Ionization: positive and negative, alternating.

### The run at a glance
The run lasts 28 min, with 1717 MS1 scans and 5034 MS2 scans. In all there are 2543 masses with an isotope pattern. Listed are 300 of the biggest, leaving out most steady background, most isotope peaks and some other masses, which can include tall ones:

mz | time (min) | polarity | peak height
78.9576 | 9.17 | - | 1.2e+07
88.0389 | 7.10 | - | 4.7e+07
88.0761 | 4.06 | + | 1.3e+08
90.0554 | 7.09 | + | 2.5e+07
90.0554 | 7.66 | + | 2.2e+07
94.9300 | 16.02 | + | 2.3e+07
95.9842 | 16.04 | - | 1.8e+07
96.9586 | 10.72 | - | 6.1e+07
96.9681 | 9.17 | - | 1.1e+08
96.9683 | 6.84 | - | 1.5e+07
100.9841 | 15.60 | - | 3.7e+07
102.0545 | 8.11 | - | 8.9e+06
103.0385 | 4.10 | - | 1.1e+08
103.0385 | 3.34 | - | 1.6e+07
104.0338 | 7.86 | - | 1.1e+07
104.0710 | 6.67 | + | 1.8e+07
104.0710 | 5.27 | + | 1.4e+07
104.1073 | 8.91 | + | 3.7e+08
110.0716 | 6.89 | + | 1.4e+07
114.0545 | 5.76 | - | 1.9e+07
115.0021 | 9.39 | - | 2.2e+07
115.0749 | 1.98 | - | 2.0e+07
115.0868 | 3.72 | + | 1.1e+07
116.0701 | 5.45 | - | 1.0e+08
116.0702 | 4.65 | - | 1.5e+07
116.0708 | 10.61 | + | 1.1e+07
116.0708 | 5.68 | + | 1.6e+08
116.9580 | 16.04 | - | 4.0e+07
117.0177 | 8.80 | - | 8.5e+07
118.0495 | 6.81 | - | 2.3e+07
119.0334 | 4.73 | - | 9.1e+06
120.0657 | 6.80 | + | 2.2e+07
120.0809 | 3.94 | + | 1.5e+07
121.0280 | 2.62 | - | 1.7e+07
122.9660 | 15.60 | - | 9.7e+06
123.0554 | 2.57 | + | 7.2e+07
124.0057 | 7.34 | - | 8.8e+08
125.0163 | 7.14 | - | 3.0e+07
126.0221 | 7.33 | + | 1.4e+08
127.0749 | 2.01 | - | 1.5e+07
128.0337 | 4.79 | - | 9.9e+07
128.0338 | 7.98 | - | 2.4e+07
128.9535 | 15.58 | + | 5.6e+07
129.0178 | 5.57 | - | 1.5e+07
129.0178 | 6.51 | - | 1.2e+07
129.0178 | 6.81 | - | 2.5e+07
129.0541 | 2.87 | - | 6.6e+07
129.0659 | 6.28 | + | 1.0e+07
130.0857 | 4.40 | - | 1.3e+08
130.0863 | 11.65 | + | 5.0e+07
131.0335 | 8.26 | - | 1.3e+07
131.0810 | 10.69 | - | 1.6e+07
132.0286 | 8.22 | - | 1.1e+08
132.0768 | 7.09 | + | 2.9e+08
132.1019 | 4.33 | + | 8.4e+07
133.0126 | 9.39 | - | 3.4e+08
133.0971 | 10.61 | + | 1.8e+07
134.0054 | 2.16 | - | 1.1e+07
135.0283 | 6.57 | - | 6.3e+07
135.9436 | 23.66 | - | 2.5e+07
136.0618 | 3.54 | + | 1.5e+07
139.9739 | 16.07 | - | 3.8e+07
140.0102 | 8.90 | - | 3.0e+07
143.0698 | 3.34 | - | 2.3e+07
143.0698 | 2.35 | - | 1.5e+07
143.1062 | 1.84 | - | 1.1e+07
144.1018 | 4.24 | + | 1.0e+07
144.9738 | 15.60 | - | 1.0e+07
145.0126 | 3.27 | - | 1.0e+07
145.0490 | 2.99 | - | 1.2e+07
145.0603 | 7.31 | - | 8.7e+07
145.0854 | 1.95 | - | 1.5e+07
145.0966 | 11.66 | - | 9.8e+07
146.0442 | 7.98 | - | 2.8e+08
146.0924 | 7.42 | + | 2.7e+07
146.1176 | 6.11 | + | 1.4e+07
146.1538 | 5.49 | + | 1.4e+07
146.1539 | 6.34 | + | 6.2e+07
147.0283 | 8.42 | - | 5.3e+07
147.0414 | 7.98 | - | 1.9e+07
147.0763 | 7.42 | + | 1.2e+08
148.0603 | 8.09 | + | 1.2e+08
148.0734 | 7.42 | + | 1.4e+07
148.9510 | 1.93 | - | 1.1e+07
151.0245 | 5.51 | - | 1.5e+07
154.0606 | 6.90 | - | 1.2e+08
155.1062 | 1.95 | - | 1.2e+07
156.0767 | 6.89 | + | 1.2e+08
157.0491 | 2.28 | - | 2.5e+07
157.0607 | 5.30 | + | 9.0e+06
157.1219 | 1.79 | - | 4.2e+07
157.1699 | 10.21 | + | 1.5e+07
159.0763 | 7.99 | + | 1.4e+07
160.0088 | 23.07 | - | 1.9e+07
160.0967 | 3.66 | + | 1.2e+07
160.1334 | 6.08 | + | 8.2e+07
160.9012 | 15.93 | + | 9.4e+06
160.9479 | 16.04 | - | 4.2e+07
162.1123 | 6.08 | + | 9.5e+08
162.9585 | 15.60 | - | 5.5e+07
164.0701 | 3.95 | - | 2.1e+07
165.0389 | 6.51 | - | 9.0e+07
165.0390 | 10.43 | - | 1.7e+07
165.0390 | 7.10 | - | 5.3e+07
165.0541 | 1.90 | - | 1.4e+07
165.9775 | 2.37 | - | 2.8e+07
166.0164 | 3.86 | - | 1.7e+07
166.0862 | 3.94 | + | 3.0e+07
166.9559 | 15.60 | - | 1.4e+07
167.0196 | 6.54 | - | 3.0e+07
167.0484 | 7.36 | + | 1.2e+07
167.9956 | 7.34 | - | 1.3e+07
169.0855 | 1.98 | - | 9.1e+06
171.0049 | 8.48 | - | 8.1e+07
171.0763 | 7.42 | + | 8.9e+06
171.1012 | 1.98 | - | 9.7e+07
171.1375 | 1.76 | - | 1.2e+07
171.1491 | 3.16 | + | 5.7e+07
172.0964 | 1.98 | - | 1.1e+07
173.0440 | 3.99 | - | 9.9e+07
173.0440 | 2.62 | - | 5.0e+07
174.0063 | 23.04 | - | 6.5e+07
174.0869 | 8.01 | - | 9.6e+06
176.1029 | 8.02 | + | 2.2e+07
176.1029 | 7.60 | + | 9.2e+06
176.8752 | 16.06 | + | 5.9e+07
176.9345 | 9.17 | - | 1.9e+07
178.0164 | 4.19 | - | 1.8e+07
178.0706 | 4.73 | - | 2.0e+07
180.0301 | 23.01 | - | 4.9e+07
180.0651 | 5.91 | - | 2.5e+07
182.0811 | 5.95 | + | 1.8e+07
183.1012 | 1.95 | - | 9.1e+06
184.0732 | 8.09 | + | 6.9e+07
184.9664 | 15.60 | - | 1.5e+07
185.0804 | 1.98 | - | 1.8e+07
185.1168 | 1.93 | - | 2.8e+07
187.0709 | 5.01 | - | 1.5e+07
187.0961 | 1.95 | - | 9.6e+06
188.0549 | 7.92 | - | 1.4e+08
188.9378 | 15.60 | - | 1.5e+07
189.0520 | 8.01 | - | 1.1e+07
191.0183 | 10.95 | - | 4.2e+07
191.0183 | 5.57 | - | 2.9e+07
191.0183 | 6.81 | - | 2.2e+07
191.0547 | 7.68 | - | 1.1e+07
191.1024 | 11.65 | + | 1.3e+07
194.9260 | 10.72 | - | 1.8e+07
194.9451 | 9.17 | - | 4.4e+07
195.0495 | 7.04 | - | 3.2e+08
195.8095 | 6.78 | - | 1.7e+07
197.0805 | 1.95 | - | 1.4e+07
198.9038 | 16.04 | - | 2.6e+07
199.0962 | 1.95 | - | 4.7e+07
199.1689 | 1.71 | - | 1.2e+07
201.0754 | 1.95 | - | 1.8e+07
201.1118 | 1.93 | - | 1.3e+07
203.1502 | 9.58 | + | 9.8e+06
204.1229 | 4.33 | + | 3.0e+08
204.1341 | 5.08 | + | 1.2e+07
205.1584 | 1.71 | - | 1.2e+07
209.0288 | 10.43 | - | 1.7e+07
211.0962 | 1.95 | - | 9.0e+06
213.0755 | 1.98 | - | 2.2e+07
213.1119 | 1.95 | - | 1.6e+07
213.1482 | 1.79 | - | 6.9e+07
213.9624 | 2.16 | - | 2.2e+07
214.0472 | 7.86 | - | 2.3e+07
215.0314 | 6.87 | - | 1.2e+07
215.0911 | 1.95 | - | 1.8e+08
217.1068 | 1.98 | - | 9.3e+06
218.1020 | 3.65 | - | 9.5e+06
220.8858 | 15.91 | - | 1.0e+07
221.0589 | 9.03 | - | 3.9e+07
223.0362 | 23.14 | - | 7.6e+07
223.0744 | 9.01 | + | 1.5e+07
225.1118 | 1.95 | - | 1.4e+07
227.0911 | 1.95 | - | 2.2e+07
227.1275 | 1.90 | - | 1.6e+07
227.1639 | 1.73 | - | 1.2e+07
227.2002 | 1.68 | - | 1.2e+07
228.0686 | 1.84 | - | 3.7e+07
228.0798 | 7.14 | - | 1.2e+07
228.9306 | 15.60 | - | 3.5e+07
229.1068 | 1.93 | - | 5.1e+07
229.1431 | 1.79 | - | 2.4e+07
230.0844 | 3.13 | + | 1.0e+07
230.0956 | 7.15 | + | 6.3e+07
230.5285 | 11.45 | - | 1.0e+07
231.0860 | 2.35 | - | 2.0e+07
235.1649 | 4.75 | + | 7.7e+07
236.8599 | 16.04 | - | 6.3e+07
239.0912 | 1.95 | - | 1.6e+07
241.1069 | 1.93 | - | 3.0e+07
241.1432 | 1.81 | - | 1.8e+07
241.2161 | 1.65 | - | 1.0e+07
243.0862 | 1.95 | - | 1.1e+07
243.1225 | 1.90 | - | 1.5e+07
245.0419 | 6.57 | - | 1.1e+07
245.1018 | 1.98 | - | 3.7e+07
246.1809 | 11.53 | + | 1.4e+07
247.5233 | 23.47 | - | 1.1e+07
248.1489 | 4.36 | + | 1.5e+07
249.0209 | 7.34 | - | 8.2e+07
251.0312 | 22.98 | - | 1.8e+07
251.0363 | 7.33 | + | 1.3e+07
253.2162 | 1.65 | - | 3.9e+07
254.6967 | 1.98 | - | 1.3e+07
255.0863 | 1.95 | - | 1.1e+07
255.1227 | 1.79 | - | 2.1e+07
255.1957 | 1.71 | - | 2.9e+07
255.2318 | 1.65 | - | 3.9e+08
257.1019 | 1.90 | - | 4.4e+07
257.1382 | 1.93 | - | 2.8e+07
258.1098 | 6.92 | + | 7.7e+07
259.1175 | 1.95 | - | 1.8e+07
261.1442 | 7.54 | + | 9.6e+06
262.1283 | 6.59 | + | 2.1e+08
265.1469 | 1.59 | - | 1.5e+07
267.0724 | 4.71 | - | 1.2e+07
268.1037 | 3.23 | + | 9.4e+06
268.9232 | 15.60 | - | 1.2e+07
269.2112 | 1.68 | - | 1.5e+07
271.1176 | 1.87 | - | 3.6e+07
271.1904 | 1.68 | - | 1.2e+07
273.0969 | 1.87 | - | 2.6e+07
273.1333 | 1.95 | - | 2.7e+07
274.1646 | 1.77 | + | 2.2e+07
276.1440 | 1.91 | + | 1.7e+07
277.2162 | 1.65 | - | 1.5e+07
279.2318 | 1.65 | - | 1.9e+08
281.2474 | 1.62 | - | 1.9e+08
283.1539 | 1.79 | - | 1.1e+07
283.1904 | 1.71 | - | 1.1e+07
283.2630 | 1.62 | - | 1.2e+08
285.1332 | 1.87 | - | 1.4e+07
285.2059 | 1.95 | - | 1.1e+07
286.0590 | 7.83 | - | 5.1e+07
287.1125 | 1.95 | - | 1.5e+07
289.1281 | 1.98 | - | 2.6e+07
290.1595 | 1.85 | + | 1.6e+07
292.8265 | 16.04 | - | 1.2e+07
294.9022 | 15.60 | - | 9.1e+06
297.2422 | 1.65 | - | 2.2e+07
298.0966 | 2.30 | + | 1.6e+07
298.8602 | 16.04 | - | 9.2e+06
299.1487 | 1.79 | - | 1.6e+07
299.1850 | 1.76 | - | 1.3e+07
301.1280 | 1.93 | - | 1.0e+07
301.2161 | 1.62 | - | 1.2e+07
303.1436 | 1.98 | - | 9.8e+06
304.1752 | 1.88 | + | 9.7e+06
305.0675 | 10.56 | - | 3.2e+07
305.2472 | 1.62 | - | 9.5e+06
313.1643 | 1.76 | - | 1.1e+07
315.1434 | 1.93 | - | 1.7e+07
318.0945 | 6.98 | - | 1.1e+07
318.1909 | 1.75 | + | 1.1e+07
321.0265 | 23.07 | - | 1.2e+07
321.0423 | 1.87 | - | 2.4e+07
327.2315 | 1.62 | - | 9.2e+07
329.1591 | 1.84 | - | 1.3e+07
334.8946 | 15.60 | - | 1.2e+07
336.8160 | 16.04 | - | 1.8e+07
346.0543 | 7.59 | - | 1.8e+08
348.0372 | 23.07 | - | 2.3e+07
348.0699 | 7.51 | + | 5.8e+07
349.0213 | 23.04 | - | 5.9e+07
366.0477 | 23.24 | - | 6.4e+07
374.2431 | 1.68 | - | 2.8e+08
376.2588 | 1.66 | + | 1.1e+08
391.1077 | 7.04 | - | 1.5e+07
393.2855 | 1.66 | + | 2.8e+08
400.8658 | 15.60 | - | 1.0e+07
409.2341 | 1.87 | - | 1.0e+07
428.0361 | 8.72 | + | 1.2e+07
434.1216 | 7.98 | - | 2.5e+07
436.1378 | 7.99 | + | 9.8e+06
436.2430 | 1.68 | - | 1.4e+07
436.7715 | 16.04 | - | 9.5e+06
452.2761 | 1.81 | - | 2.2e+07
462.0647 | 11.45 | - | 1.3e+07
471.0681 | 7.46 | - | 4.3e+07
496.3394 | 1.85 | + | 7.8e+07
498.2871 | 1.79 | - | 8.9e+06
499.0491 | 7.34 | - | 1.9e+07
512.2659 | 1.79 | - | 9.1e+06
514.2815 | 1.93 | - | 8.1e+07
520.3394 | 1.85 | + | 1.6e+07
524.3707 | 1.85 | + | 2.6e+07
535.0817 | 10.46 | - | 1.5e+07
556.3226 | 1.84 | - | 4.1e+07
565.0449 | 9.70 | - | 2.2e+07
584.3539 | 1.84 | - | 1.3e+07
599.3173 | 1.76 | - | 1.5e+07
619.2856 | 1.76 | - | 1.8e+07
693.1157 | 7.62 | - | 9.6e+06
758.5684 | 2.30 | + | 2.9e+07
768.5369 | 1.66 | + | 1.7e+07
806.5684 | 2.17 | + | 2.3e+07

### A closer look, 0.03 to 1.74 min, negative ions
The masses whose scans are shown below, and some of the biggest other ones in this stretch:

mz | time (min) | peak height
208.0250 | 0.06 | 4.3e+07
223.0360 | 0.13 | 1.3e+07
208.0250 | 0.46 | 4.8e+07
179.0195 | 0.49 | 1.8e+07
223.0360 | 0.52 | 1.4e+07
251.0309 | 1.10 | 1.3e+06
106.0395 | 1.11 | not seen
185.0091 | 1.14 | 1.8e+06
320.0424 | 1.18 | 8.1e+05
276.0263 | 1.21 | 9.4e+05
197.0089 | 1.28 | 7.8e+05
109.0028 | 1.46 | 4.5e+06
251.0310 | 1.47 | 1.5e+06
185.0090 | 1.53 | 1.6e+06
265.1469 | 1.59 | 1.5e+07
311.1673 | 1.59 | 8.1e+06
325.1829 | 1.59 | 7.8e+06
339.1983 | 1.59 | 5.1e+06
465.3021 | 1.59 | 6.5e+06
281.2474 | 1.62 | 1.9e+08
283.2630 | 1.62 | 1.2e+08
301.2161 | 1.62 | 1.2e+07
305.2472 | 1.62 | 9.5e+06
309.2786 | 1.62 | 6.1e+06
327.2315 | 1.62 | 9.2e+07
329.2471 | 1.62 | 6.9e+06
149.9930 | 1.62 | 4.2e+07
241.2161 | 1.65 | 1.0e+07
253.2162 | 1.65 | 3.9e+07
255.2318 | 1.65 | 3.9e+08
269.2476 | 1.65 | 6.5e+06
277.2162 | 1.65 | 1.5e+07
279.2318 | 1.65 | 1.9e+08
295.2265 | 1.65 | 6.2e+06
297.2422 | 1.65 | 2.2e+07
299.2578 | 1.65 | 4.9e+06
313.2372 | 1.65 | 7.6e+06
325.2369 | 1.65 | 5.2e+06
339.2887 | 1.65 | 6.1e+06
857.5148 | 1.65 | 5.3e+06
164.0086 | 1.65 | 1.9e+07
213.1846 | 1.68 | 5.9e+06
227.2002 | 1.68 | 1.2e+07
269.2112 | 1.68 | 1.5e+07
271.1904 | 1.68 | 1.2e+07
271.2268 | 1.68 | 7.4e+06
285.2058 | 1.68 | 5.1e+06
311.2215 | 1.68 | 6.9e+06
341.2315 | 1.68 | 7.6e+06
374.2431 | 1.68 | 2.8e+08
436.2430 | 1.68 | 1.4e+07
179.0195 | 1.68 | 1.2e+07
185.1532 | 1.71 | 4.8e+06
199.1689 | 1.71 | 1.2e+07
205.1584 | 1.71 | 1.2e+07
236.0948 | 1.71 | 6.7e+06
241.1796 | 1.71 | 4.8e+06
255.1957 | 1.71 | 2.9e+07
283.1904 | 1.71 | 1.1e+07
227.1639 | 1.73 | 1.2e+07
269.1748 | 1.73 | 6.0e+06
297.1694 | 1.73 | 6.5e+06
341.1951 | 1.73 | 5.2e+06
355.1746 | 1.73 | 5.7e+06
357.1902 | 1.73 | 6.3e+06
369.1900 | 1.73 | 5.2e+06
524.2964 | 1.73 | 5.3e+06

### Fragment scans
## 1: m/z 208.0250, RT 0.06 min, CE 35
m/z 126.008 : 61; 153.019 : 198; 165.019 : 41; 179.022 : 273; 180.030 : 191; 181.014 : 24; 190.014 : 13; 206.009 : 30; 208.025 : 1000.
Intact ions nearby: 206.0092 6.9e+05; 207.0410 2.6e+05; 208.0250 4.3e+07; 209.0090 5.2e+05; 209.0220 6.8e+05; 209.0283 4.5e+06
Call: Ion C9H6NO5-; neutral C9H7NO5, RDBE 7; structure open.

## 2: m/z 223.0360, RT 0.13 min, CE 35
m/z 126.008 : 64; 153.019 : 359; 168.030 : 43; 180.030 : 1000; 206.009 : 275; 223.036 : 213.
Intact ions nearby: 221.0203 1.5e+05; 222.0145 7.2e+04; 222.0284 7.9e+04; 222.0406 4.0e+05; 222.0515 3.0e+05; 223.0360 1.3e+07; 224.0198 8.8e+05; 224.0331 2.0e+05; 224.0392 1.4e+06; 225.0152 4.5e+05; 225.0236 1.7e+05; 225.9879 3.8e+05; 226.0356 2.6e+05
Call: Formula only (level 4): C9H8N2O5, [M-H]-.

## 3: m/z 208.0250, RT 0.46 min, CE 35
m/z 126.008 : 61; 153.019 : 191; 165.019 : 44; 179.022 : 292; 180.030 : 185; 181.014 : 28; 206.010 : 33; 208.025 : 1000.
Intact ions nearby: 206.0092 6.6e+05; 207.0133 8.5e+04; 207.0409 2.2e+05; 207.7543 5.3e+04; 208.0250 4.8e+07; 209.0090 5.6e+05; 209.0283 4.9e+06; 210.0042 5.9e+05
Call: Formula only (level 4): C9H7NO5, [M-H]-.

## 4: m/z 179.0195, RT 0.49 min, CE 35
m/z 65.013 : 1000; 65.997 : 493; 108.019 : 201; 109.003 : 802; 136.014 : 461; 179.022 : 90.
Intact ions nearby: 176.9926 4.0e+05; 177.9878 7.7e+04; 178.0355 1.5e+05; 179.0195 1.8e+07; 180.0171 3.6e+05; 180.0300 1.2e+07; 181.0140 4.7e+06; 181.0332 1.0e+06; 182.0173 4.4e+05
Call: Precursor ion composition C6H3N4O3-; no structure assigned.

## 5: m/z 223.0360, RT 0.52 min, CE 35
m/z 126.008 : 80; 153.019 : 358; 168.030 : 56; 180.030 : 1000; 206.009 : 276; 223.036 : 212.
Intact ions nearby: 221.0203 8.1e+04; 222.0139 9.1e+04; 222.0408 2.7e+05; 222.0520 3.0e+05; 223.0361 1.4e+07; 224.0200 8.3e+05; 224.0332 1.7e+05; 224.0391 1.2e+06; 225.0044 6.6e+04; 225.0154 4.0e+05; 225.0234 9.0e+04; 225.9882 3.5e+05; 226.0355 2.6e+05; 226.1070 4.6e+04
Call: C9H7N2O5- fits the precursor's mass; [M-H]- of C9H8N2O5. Structure not assigned.

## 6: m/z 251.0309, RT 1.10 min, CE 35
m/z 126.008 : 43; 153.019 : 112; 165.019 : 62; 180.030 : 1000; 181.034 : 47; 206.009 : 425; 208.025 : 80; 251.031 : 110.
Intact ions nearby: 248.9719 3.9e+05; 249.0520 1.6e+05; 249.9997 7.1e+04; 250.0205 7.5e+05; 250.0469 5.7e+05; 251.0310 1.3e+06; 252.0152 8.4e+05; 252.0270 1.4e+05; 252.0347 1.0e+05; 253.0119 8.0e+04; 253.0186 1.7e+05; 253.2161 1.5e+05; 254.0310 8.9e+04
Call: Losses from the precursor: CH3NO to 206.009. Candidate ion formulas, none certain: C10H7N2O6-, score 0.80.

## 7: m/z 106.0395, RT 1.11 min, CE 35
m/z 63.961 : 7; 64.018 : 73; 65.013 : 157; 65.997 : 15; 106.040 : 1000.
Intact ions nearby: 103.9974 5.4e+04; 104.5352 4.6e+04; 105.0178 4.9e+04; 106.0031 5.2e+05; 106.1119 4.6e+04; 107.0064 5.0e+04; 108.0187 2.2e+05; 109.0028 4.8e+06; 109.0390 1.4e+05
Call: Candidate ion formulas, none certain: C5H4N3-, score 0.61. Top candidate: [M-H]- of C5H5N3.

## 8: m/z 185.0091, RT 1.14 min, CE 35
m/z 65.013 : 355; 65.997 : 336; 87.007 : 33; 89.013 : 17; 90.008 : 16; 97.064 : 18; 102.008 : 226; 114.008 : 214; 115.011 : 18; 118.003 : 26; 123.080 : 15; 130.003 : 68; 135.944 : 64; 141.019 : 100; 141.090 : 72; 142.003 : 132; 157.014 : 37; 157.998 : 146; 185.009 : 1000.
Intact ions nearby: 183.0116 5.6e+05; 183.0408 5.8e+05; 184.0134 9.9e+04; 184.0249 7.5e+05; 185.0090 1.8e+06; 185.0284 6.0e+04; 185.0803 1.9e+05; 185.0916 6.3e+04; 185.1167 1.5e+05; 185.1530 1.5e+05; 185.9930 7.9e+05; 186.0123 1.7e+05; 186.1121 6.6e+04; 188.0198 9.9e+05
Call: Losses from the precursor: HCN to 157.998, CO to 157.014, HNCO to 142.003, CO2 to 141.019. By mass alone: 87.007 C3H3O3-.

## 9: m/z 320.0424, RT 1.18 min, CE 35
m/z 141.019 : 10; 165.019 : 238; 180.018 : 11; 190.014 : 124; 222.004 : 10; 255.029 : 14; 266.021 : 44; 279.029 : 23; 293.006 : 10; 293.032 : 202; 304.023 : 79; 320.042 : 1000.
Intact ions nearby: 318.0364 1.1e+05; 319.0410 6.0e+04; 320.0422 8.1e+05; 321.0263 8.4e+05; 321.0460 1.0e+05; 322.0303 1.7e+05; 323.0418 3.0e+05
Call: Losses from the precursor: HCN to 293.032. Candidate ion formulas, none certain: C12H10ClF3N3O2-, score 0.10.

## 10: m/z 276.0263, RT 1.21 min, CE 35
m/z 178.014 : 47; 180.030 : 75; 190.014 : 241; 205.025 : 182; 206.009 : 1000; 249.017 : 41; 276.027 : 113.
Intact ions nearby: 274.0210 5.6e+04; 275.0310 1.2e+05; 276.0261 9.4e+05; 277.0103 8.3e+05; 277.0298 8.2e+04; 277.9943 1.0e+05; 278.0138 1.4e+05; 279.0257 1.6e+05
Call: Candidate ion formulas, none certain: C9H11NO7P-, score 0.81. Top candidate: [M-H]- of C9H12NO7P.

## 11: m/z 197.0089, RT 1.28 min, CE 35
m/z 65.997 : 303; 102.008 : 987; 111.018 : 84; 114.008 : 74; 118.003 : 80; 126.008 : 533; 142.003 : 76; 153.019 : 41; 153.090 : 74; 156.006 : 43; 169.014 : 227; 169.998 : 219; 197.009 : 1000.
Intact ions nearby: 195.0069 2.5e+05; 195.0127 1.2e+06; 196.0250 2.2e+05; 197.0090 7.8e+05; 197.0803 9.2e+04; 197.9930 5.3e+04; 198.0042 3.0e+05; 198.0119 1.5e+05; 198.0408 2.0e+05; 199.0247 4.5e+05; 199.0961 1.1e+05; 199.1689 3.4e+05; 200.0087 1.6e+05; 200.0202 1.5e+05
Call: Losses from the precursor: HCN to 169.998, CO to 169.014. By mass alone: 111.018 C4H3N2O2-.

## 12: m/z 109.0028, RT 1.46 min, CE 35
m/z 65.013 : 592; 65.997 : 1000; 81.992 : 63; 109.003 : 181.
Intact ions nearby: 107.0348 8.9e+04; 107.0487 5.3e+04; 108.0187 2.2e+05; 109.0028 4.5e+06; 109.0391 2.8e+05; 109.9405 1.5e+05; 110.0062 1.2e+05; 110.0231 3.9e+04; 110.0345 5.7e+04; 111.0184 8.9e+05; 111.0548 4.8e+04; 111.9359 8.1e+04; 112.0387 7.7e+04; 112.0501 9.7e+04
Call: Losses from the precursor: HNCO to 65.997, CO2 to 65.013.

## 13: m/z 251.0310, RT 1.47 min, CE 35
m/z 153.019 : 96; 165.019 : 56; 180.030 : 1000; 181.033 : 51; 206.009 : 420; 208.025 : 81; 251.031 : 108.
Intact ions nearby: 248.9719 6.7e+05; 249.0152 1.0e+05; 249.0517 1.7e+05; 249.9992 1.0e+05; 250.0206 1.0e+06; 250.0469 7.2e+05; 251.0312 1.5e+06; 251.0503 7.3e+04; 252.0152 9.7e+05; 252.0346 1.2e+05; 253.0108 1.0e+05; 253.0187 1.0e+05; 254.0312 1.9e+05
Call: Losses from the precursor: CH3NO to 206.009. Candidate ion formulas, none certain: C10H7N2O6-, score 0.81.

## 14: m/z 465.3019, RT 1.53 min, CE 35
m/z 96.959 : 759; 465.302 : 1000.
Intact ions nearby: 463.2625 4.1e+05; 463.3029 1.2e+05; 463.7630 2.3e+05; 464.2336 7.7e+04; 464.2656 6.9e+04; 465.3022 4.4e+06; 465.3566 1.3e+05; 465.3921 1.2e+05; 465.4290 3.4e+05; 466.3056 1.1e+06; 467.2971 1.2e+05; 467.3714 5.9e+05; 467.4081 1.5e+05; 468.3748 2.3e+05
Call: Best ion formula, uncertain: C27H45O4S-.
Chance of each structure for C27H46O4S [M-H]-: cholesterol sulfate, CC(C)CCCC(C)C1CCC2C3CC=C4CC(OS(=O)(=O)O)CCC4(C)C3CCC12C 0.38; other 0.62

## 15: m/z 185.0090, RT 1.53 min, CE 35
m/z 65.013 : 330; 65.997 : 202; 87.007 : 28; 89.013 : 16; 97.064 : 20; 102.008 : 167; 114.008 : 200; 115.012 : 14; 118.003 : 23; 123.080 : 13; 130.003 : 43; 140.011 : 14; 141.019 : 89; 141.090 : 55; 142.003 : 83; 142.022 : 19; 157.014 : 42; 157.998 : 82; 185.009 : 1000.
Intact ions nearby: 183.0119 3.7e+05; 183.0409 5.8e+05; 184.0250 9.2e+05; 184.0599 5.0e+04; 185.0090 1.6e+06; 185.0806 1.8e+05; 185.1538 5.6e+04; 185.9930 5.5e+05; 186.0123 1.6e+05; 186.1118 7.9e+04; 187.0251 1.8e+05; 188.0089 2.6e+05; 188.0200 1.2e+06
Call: Losses from the precursor: HCN to 157.998, CO to 157.014, HNCO to 142.003, CO2 to 141.019. By mass alone: 87.007 C3H3O3-.

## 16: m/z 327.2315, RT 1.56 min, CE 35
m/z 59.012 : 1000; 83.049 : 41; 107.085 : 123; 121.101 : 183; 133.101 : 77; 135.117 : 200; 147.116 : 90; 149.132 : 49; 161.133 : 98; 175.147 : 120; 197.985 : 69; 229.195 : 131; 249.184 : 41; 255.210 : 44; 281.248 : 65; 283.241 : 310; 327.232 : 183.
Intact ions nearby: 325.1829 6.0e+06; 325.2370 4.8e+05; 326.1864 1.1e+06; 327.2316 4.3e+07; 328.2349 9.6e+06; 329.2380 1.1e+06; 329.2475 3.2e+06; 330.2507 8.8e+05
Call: Losses from the precursor: CO2 to 283.241. Tentatively the lipid FA 22:6 (C22H32O2, [M-H]-).

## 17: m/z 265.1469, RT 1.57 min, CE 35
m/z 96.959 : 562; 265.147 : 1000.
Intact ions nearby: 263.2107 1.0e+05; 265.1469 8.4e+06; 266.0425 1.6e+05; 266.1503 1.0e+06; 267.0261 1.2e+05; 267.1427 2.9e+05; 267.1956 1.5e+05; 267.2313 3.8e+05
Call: Dodecyl sulfate, CCCCCCCCCCCCOS(=O)(=O)O or a close isomer (C12H26O4S, [M-H]-).

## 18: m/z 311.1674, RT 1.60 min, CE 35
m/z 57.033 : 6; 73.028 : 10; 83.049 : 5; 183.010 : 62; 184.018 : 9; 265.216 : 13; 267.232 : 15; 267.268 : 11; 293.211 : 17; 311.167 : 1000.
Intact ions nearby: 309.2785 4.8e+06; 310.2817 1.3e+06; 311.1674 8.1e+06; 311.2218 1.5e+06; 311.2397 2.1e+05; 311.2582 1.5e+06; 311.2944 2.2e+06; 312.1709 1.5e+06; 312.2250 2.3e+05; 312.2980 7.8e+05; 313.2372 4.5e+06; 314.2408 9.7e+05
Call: By mass alone: 73.028 C3H5O2-, 57.033 C3H5O-. Candidate ion formulas, none certain: C20H23O3-, score 0.40.

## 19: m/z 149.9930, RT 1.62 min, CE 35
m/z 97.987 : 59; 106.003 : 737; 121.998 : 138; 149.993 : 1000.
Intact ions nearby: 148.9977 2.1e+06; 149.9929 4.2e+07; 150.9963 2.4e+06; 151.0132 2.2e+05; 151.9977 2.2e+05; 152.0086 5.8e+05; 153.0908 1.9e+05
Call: Losses from the precursor: CO to 121.998, CO2 to 106.003.

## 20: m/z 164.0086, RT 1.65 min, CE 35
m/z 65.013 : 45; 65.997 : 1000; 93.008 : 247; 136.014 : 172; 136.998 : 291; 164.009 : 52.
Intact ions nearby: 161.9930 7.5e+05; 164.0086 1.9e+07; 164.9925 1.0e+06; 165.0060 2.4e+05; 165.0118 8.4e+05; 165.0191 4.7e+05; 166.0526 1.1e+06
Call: Reads as magnesium adduct ion (MgC5H4N2O3-).

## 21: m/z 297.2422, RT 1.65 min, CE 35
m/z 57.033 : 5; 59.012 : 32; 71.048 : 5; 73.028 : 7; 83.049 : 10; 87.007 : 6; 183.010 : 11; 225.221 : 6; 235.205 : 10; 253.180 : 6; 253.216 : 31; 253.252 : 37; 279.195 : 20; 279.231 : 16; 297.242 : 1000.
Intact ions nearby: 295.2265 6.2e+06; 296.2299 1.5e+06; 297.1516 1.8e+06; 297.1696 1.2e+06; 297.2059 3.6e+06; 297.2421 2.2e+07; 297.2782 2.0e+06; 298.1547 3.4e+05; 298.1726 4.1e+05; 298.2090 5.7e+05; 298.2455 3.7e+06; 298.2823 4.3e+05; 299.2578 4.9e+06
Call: Losses from the precursor: H2O to 279.231, CO2 to 253.252. Best ion formula, uncertain: C18H33O3-. The call may need more than this one scan.

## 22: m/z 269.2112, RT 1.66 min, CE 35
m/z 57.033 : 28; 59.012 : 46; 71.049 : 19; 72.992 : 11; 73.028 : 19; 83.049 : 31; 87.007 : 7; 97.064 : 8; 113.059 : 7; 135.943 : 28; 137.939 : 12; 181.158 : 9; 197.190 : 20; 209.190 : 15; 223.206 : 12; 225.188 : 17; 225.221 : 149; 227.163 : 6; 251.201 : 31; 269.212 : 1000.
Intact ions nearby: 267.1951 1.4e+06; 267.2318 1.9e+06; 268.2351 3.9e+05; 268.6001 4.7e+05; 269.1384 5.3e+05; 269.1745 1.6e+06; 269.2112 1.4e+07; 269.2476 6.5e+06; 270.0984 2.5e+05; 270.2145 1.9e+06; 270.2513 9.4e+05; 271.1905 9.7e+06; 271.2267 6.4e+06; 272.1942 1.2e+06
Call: Ion formula C16H29O3-; adduct and structure open. Likely class: Fatty Acyls.

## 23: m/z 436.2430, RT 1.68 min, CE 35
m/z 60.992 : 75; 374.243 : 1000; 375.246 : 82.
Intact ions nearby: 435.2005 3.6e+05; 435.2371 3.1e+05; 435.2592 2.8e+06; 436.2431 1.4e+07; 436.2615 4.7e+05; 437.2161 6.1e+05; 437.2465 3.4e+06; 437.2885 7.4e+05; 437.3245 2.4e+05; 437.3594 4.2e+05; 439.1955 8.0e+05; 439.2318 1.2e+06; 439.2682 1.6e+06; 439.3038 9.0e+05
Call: Candidate ion formulas, none certain: C22H34N3O6-, score 0.14.

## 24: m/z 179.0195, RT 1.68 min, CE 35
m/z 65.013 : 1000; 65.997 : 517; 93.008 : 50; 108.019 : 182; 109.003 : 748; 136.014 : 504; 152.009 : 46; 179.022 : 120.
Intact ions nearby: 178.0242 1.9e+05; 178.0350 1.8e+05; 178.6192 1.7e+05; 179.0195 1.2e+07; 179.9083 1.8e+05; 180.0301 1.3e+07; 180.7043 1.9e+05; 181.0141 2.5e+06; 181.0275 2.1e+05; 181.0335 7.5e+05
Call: Formula only (level 4): ion C6H3N4O3-; adduct uncertain.

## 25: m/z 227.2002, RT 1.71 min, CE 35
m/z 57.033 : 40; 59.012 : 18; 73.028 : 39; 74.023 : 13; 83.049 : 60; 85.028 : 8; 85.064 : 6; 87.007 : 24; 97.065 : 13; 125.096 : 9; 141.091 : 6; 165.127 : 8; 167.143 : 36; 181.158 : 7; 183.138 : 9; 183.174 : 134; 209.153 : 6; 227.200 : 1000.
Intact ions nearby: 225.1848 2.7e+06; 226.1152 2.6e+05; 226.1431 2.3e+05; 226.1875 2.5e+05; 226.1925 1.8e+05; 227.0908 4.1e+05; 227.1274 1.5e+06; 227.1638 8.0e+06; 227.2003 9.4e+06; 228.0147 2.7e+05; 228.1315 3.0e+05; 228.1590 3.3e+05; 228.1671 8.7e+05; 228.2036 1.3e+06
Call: By mass alone: 73.028 C3H5O2-, 59.012 C2H3O2-, 57.033 C3H5O-. Candidate ion formulas, none certain: C14H27O2-, score 0.84. Top candidate: [M-H]- of C14H28O2. The spectrum may be mixed.

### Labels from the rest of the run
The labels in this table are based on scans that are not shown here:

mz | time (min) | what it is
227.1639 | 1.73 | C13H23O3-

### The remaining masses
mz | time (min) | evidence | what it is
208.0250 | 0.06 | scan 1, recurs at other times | C9H6NO5- (perhaps background, or a peak's tail)
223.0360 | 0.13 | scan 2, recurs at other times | probably C9H8N2O5 [M-H]- (perhaps background, or a peak's tail)
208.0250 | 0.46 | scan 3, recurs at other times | probably C9H7NO5 [M-H]- (perhaps background, or a peak's tail)
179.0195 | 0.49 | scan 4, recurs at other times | C6H3N4O3- (perhaps background, or a peak's tail)
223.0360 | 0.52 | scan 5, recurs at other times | probably C9H8N2O5 [M-H]- (perhaps background, or a peak's tail)
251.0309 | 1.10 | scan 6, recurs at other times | unknown (perhaps background, or a peak's tail)
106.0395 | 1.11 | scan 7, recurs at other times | unknown (perhaps background, or a peak's tail)
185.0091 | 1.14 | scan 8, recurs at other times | unknown (perhaps background, or a peak's tail)
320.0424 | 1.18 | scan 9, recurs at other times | unknown (perhaps background, or a peak's tail)
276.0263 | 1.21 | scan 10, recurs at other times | unknown (perhaps background, or a peak's tail)
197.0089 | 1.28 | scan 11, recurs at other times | unknown (perhaps background, or a peak's tail)
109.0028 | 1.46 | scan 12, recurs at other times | unknown (perhaps background, or a peak's tail)
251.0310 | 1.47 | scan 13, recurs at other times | unknown (perhaps background, or a peak's tail)
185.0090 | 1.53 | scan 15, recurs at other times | unknown (perhaps background, or a peak's tail)
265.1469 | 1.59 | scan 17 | Dodecyl sulfate or an isomer, C12H26O4S [M-H]-, usually a lab contaminant
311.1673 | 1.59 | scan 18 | unknown
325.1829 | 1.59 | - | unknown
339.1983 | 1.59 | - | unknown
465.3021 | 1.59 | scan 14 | tentatively C27H45O4S-
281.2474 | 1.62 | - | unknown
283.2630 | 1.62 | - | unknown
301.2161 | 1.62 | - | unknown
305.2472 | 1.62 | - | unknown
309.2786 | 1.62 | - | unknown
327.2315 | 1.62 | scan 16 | tentatively FA 22:6, C22H32O2 [M-H]-
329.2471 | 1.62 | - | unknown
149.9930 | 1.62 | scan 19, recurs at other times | unknown (perhaps background, or a peak's tail)
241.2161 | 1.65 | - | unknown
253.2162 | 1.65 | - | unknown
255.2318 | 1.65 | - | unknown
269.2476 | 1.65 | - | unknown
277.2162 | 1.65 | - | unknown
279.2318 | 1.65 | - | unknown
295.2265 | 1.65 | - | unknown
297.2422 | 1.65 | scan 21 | tentatively C18H33O3-
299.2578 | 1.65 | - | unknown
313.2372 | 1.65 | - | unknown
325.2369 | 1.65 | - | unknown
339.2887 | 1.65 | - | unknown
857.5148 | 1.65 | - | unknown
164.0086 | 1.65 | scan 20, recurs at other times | probably a magnesium adduct ion (perhaps background, or a peak's tail)
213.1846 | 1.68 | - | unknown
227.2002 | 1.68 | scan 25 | unknown
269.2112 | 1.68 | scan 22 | C16H29O3-
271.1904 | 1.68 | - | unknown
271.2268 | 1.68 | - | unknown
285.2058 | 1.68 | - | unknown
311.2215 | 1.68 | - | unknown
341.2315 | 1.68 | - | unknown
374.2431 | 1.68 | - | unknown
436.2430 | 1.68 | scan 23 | unknown
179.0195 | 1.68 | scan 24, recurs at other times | C6H3N4O3- (perhaps background, or a peak's tail)
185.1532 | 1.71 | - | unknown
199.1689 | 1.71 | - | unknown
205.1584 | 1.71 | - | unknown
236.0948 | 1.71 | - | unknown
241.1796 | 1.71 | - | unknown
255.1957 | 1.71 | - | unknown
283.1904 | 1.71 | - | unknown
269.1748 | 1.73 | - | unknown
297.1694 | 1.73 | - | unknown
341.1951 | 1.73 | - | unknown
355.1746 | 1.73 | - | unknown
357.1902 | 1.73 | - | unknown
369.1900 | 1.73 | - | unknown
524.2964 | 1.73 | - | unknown